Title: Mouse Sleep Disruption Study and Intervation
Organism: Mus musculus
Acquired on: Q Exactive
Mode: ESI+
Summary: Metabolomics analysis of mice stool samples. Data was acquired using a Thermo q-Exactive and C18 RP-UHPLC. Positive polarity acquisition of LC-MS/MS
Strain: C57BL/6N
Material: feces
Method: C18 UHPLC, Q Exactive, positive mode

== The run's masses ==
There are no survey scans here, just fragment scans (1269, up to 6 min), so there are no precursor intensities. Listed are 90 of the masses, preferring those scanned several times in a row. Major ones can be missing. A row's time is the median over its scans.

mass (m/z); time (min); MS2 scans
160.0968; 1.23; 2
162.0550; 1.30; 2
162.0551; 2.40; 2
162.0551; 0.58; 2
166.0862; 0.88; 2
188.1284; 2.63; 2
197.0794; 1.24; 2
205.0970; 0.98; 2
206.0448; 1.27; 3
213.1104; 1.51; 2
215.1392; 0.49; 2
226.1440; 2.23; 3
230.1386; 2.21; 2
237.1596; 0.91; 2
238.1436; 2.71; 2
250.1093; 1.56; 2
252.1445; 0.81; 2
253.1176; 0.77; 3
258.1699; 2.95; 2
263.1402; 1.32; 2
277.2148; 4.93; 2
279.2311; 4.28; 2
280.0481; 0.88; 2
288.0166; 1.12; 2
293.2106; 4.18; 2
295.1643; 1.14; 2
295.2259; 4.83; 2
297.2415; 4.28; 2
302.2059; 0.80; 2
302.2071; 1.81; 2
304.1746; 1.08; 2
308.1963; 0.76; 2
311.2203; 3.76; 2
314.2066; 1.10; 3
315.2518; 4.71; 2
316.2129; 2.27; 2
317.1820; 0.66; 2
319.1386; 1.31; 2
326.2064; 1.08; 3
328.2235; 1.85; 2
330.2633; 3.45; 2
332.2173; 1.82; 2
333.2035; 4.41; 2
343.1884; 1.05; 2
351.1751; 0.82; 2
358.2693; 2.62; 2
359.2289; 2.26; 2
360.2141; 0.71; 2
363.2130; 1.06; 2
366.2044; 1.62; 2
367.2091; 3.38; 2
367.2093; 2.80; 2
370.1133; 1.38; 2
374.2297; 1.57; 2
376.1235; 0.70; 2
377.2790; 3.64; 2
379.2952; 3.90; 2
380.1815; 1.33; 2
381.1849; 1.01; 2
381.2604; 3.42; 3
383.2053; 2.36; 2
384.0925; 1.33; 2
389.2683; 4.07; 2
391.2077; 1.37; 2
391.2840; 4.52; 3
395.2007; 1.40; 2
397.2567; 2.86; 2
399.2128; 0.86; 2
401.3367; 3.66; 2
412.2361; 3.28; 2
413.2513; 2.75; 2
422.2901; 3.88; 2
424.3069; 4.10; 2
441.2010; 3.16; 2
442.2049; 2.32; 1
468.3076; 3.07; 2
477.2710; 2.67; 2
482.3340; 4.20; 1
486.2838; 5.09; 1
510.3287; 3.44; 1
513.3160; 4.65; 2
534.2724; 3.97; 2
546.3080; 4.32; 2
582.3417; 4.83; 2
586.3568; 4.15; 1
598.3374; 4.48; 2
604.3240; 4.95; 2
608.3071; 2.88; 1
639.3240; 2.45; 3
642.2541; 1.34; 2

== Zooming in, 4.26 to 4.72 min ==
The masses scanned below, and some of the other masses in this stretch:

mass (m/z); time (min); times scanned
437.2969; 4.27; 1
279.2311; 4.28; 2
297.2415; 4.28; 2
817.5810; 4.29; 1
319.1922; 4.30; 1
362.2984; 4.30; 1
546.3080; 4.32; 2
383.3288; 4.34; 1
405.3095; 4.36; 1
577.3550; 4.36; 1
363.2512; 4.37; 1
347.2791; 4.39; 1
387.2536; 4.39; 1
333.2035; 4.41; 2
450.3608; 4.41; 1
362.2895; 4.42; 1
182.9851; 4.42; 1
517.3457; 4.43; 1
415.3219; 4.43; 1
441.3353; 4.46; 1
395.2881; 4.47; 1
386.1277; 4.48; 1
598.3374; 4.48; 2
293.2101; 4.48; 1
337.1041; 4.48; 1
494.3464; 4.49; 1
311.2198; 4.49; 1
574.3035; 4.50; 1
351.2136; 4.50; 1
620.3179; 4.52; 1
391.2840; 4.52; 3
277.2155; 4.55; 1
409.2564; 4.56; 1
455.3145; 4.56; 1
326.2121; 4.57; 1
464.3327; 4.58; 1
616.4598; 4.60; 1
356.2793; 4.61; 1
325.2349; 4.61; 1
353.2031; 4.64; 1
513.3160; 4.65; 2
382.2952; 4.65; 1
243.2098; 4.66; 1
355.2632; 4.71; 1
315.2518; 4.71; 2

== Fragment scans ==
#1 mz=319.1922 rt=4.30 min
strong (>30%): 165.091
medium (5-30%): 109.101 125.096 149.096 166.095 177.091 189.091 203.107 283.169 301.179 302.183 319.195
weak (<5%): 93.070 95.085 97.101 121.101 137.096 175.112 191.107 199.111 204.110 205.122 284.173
C19H27O4+; most likely C19H26O4 as [M+H]+. No structure assigned.
Peak assignments:
- m/z 97.101 C7H13+
- m/z 109.101 C8H13+
- m/z 125.096 C8H13O+
- m/z 149.096 C10H13O+
- m/z 165.091 C10H13O2+
- m/z 177.091 C11H13O2+
- m/z 189.091 C12H13O2+
- m/z 191.107 C12H15O2+
- m/z 203.107 C13H15O2+
- m/z 205.122 C13H17O2+
- m/z 283.169 C19H23O2+ (2 H2O lost)
- m/z 301.179 C19H25O3+ (H2O lost)
Chance of each structure for C19H26O4 [M+H]+:
- Cc1c(C)c2c(c(C)c1O)C=CC(C)(CCCC(C)C(=O)O)O2 (in silico) 0.12
- other 0.88

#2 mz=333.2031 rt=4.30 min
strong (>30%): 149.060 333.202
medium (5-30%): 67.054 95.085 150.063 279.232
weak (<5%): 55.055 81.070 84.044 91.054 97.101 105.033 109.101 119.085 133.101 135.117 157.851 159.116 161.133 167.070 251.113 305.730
Small ions: 109.101 C8H13+, 95.085 C7H11+, 91.054 C7H7+, 81.070 C6H9+, 67.054 C5H7+. Ranked ion formulas (unconfirmed): C18H30NaO4+ 0.11.

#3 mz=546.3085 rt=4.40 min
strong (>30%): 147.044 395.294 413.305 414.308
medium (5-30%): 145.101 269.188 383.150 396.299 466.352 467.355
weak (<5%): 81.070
Composition C27H48NO8S+; not identified further. This scan alone may not settle the call.

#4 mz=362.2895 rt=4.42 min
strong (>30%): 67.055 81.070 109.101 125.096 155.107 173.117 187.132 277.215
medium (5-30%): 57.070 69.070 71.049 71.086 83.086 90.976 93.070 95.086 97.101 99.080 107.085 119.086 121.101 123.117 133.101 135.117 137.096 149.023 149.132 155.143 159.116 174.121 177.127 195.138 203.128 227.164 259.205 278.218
Tentatively the lipid FA 19:1;O3 (C19H36O5, [M+NH4]+).
Peak assignments:
- m/z 57.070 C4H9+
- m/z 67.055 C5H7+
- m/z 69.070 C5H9+
- m/z 71.049 C4H7O+
- m/z 71.086 C5H11+
- m/z 81.070 C6H9+
- m/z 83.086 C6H11+
- m/z 93.070 C7H9+
- m/z 95.086 C7H11+
- m/z 97.101 C7H13+
- m/z 99.080 C6H11O+
- m/z 107.085 C8H11+
- m/z 109.101 C8H13+
- m/z 119.086 C9H11+
- m/z 121.101 C9H13+
- m/z 123.117 C9H15+
- m/z 125.096 C8H13O+
- m/z 133.101 C10H13+
- m/z 135.117 C10H15+
- m/z 137.096 C9H13O+
- m/z 149.132 C11H17+
- m/z 155.107 C9H15O2+
- m/z 155.143 C10H19O+
- m/z 159.116 C12H15+
- m/z 173.117 C9H17O3+
- m/z 177.127 C12H17O+
- m/z 187.132 C10H19O3+
- m/z 195.138 C12H19O2+
- m/z 203.128 C10H19O4+
- m/z 259.205 C18H27O+
- m/z 277.215 C18H29O2+

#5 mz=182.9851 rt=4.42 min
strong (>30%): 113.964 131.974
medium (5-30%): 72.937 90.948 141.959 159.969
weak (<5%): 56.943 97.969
Likely inorganic or metal-containing ion.

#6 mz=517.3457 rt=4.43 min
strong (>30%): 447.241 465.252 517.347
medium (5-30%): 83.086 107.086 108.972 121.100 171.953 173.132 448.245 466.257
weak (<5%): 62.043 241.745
Tentative composition C29H50NaO6+. This scan alone may not settle the call. Some main peaks are unassigned, so the spectrum may be mixed.

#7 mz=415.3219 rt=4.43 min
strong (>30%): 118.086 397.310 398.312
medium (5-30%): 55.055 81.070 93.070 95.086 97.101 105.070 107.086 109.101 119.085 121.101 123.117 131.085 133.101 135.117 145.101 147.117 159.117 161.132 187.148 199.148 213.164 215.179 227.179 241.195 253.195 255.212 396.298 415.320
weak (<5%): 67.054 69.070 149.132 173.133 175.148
[M+H-2H2O]+ of C27H46O5; probably trihydroxycholestanoic acid, CC(CCCC(C)C1CCC2C3C(O)CC4CC(O)CCC4(C)C3CC(O)C12C)C(=O)O or a near isomer. Likely class: Steroids and steroid derivatives.
Peak assignments:
- m/z 55.055 C4H7+
- m/z 67.054 C5H7+
- m/z 69.070 C5H9+
- m/z 81.070 C6H9+
- m/z 93.070 C7H9+
- m/z 95.086 C7H11+
- m/z 97.101 C7H13+
- m/z 105.070 C8H9+
- m/z 107.086 C8H11+
- m/z 109.101 C8H13+
- m/z 119.085 C9H11+
- m/z 121.101 C9H13+
- m/z 123.117 C9H15+
- m/z 131.085 C10H11+
- m/z 133.101 C10H13+
- m/z 135.117 C10H15+
- m/z 145.101 C11H13+
- m/z 147.117 C11H15+
- m/z 149.132 C11H17+
- m/z 159.117 C12H15+
- m/z 161.132 C12H17+
- m/z 173.133 C13H17+
- m/z 175.148 C13H19+
- m/z 187.148 C14H19+
- m/z 199.148 C15H19+
- m/z 213.164 C16H21+
- m/z 215.179 C16H23+
- m/z 227.179 C17H23+
- m/z 241.195 C18H25+
- m/z 253.195 C19H25+
- m/z 255.212 C19H27+
- m/z 397.310 C27H41O2+ (H2O lost)
- m/z 415.320 C27H43O3+ precursor
Chance of each structure for C27H46O5 [M+H-2H2O]+:
- trihydroxycholestanoic acid, CC(CCCC(C)C1CCC2C3C(O)CC4CC(O)CCC4(C)C3CC(O)C12C)C(=O)O 0.20
- CC(CCCC(C)C1CC(O)C2C3C(O)CC4CC(O)CCC4(C)C3CCC12C)C(=O)O 0.06
- CCC1C(O)C2C(CC(O)C3(C)C(C(C)CC(C)C(=O)O)CCC23)C2(C)CCC(O)CC12 0.04
- other 0.70

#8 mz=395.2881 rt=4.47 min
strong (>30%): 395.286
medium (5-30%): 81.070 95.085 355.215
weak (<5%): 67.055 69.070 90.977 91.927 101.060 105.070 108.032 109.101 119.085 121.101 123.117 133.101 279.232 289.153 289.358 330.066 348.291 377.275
Small ions: 133.101 C10H13+, 123.117 C9H15+, 121.101 C9H13+, 119.085 C9H11+, 109.101 C8H13+, 105.070 C8H9+, 95.085 C7H11+, 81.070 C6H9+, 69.070 C5H9+, 67.055 C5H7+.

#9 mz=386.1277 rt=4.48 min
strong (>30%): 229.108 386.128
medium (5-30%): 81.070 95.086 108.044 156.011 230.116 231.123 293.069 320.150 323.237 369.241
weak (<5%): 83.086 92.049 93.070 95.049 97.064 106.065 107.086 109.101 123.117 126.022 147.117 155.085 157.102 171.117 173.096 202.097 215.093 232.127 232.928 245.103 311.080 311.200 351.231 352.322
C18H20N5O3S+; most likely C18H19N5O3S as [M+H]+. No structure assigned.
Peak assignments:
- m/z 81.070 C6H9+
- m/z 95.086 C7H11+
- m/z 97.064 C6H9O+
- m/z 106.065 C7H8N+
- m/z 108.044 C6H6NO+
- m/z 109.101 C8H13+
- m/z 126.022 C2H8NO3S+
- m/z 147.117 C11H15+
- m/z 156.011 C6H6NO2S+
- m/z 173.096 C12H13O+
- m/z 215.093 C11H11N4O+
- m/z 229.108 C12H13N4O+
- m/z 230.116 C12H14N4O+•
- m/z 231.123 C12H15N4O+
- m/z 245.103 C12H13N4O2+
- m/z 293.069 C12H13N4O3S+ (C6H7N lost)
- m/z 320.150 C18H18N5O+ (H2O2S lost)
- m/z 386.128 C18H20N5O3S+ precursor

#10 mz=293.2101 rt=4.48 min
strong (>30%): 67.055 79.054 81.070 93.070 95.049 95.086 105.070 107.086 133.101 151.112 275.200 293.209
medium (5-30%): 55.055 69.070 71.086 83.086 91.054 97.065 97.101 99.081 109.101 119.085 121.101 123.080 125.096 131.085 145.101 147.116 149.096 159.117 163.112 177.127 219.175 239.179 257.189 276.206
Composition C18H29O3+; not identified further. Likely class: Fatty Acyls.
Peak assignments:
- m/z 55.055 C4H7+
- m/z 67.055 C5H7+
- m/z 69.070 C5H9+
- m/z 71.086 C5H11+
- m/z 79.054 C6H7+
- m/z 81.070 C6H9+
- m/z 83.086 C6H11+
- m/z 91.054 C7H7+
- m/z 93.070 C7H9+
- m/z 95.049 C6H7O+
- m/z 95.086 C7H11+
- m/z 97.065 C6H9O+
- m/z 97.101 C7H13+
- m/z 99.081 C6H11O+
- m/z 105.070 C8H9+
- m/z 107.086 C8H11+
- m/z 109.101 C8H13+
- m/z 119.085 C9H11+
- m/z 121.101 C9H13+
- m/z 123.080 C8H11O+
- m/z 125.096 C8H13O+
- m/z 131.085 C10H11+
- m/z 133.101 C10H13+
- m/z 145.101 C11H13+
- m/z 147.116 C11H15+
- m/z 149.096 C10H13O+
- m/z 151.112 C10H15O+
- m/z 159.117 C12H15+
- m/z 163.112 C11H15O+
- m/z 177.127 C12H17O+
- m/z 219.175 C15H23O+ (C3H6O2 lost)
- m/z 239.179 C18H23+ (3 H2O lost)
- m/z 257.189 C18H25O+ (2 H2O lost)
- m/z 275.200 C18H27O2+ (H2O lost)
- m/z 293.209 C18H29O3+ precursor

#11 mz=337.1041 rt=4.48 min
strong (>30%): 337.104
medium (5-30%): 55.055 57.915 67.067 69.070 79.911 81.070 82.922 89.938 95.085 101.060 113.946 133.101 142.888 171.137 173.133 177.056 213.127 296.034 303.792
Tentative composition C18H18NaO5+. This scan alone may not settle the call.
Peak assignments:
- m/z 55.055 C4H7+
- m/z 69.070 C5H9+
- m/z 81.070 C6H9+
- m/z 95.085 C7H11+
- m/z 101.060 C5H9O2+
- m/z 133.101 C10H13+
- m/z 177.056 C10H9O3+
- m/z 213.127 C15H17O+
- m/z 337.104 C18H18NaO5+ precursor

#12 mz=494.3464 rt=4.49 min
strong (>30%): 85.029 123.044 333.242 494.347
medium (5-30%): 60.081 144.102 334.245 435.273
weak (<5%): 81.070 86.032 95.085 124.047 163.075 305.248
Level 3: CAR 21:4;O2 | C28H47NO6 | [M+H]+. The places of the oxygens and of any double bond are not determined.
Peak assignments:
- m/z 60.081 C3H10N+
- m/z 85.029 C4H5O2+
- m/z 95.085 C7H11+
- m/z 123.044 C7H7O2+
- m/z 144.102 C7H14NO2+
- m/z 333.242 C21H33O3+
- m/z 435.273 C25H39O6+ (C3H9N lost)
- m/z 494.347 C28H48NO6+ precursor

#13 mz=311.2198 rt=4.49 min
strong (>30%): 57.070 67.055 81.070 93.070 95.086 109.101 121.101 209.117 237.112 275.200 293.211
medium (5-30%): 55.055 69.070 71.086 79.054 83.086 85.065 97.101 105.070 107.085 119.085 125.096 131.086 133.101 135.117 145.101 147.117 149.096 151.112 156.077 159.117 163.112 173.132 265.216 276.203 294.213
Composition C18H31O4+; not identified further.
Peak assignments:
- m/z 55.055 C4H7+
- m/z 57.070 C4H9+
- m/z 67.055 C5H7+
- m/z 69.070 C5H9+
- m/z 71.086 C5H11+
- m/z 79.054 C6H7+
- m/z 81.070 C6H9+
- m/z 83.086 C6H11+
- m/z 85.065 C5H9O+
- m/z 93.070 C7H9+
- m/z 95.086 C7H11+
- m/z 97.101 C7H13+
- m/z 105.070 C8H9+
- m/z 107.085 C8H11+
- m/z 109.101 C8H13+
- m/z 119.085 C9H11+
- m/z 121.101 C9H13+
- m/z 125.096 C8H13O+
- m/z 131.086 C10H11+
- m/z 133.101 C10H13+
- m/z 135.117 C10H15+
- m/z 145.101 C11H13+
- m/z 147.117 C11H15+
- m/z 149.096 C10H13O+
- m/z 151.112 C10H15O+
- m/z 159.117 C12H15+
- m/z 163.112 C11H15O+
- m/z 209.117 C12H17O3+
- m/z 265.216 C17H29O2+ (CH2O2 lost)
- m/z 275.200 C18H27O2+ (2 H2O lost)
- m/z 293.211 C18H29O3+ (H2O lost)

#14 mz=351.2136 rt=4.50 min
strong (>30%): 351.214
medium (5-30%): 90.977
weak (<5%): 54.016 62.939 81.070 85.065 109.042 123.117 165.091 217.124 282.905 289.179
Small ions: 123.117 C9H15+, 81.070 C6H9+.

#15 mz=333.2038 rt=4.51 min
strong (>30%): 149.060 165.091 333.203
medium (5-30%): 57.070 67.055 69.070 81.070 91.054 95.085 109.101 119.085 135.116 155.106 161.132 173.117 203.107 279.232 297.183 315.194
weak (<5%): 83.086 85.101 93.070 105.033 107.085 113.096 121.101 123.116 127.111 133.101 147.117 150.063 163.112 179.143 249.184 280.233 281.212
C18H30NaO4+; most likely C18H30O4 as [M+Na]+. No structure assigned.
Peak assignments:
- m/z 57.070 C4H9+
- m/z 67.055 C5H7+
- m/z 69.070 C5H9+
- m/z 81.070 C6H9+
- m/z 83.086 C6H11+
- m/z 85.101 C6H13+
- m/z 91.054 C7H7+
- m/z 93.070 C7H9+
- m/z 95.085 C7H11+
- m/z 105.033 C7H5O+
- m/z 107.085 C8H11+
- m/z 109.101 C8H13+
- m/z 113.096 C7H13O+
- m/z 119.085 C9H11+
- m/z 121.101 C9H13+
- m/z 123.116 C9H15+
- m/z 127.111 C8H15O+
- m/z 133.101 C10H13+
- m/z 135.116 C10H15+
- m/z 147.117 C11H15+
- m/z 149.060 C9H9O2+
- m/z 155.106 C9H15O2+
- m/z 161.132 C12H17+
- m/z 163.112 C11H15O+
- m/z 165.091 C10H13O2+
- m/z 173.117 C9H17O3+
- m/z 179.143 C12H19O+
- m/z 249.184 C16H25O2+ (C2H5NaO2 lost)
- m/z 281.212 C17H29O3+ (CHNaO lost)
- m/z 315.194 C18H28NaO3+ (H2O lost)
- m/z 333.203 C18H30NaO4+ precursor

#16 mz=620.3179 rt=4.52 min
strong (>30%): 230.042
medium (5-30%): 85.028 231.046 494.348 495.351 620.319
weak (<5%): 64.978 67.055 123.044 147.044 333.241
Small ions: 85.028 C4H5O2+. Ranked ion formulas (unconfirmed): C29H51NO11P+ 0.25.

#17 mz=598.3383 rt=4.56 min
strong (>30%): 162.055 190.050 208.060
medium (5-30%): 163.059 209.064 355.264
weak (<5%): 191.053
Ranked ion formulas (unconfirmed): C31H52NO8S+ 0.24.

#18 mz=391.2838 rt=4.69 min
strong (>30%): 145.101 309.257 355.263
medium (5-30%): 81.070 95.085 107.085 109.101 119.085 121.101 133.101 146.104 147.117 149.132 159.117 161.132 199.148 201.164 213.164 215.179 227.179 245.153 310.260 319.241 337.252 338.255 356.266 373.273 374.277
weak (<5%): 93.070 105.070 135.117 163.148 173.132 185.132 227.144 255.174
[M+H]+, C24H38O4, CC(CCC(=O)O)C1CCC2C3CCC4CC(O)CCC4(C)C3CC(=O)C12C, 12-Ketolithocholic acid [level 2]. (Lipids and lipid-like molecules > Steroids and steroid derivatives).
Peak assignments:
- m/z 81.070 C6H9+
- m/z 93.070 C7H9+
- m/z 95.085 C7H11+
- m/z 105.070 C8H9+
- m/z 107.085 C8H11+
- m/z 109.101 C8H13+
- m/z 119.085 C9H11+
- m/z 121.101 C9H13+
- m/z 133.101 C10H13+
- m/z 135.117 C10H15+
- m/z 145.101 C11H13+
- m/z 147.117 C11H15+
- m/z 149.132 C11H17+
- m/z 159.117 C12H15+
- m/z 161.132 C12H17+
- m/z 163.148 C12H19+
- m/z 173.132 C13H17+
- m/z 185.132 C14H17+
- m/z 199.148 C15H19+
- m/z 201.164 C15H21+
- m/z 213.164 C16H21+
- m/z 215.179 C16H23+
- m/z 227.179 C17H23+
- m/z 245.153 C16H21O2+
- m/z 309.257 C23H33+
- m/z 319.241 C24H31+
- m/z 337.252 C24H33O+ (3 H2O lost)
- m/z 355.263 C24H35O2+ (2 H2O lost)
- m/z 373.273 C24H37O3+ (H2O lost)

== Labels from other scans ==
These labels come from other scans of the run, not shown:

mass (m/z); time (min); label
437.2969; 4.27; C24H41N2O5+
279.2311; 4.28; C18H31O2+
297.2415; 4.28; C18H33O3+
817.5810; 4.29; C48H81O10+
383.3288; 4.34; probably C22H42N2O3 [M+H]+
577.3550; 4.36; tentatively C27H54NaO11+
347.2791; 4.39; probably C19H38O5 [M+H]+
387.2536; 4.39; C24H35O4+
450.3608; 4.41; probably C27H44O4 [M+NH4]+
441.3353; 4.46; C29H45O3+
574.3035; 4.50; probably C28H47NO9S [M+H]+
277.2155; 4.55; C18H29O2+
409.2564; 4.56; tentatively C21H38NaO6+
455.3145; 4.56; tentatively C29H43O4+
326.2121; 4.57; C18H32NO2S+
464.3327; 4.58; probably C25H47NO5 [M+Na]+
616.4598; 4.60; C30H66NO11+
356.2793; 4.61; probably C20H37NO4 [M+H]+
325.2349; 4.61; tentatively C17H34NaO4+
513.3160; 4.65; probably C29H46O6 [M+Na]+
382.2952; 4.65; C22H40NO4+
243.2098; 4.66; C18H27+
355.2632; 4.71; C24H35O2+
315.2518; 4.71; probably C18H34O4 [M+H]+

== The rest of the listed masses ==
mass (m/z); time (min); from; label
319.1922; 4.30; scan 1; probably C19H26O4 [M+H]+
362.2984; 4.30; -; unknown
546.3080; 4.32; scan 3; probably C27H48NO8S+
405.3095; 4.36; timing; probably [M+Na]+ of the molecule that gives 383.3288 (C22H42N2O3)
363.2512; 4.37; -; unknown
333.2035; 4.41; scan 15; probably C18H30O4 [M+Na]+
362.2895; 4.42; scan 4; tentatively FA 19:1;O3, C19H36O5 [M+NH4]+
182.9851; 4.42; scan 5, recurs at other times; probably an inorganic or metal-containing ion (perhaps background, or a peak's tail)
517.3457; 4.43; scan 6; tentatively C29H50NaO6+ (the spectrum may be mixed)
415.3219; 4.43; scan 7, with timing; likely trihydroxycholestanoic acid or an isomer, C27H46O5 [M+H-2H2O]+, though it may just be [M+H-H2O]+ of the molecule that gives 450.3608 (C27H44O4)
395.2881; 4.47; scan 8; unknown
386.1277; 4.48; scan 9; probably C18H19N5O3S [M+H]+
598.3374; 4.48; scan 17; unknown
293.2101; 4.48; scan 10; C18H29O3+
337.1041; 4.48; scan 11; tentatively C18H18NaO5+
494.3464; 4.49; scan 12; CAR 21:4;O2, C28H47NO6 [M+H]+
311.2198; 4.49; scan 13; C18H31O4+
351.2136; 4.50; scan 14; unknown
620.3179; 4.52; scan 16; unknown
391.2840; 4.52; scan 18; putatively 12-Ketolithocholic acid, C24H38O4 [M+H]+
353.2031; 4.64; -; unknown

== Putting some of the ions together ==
- At 4.34 min, 2 masses probably come from one molecule, C22H42N2O3: 383.3288 [M+H]+ and 405.3095 [M+Na]+.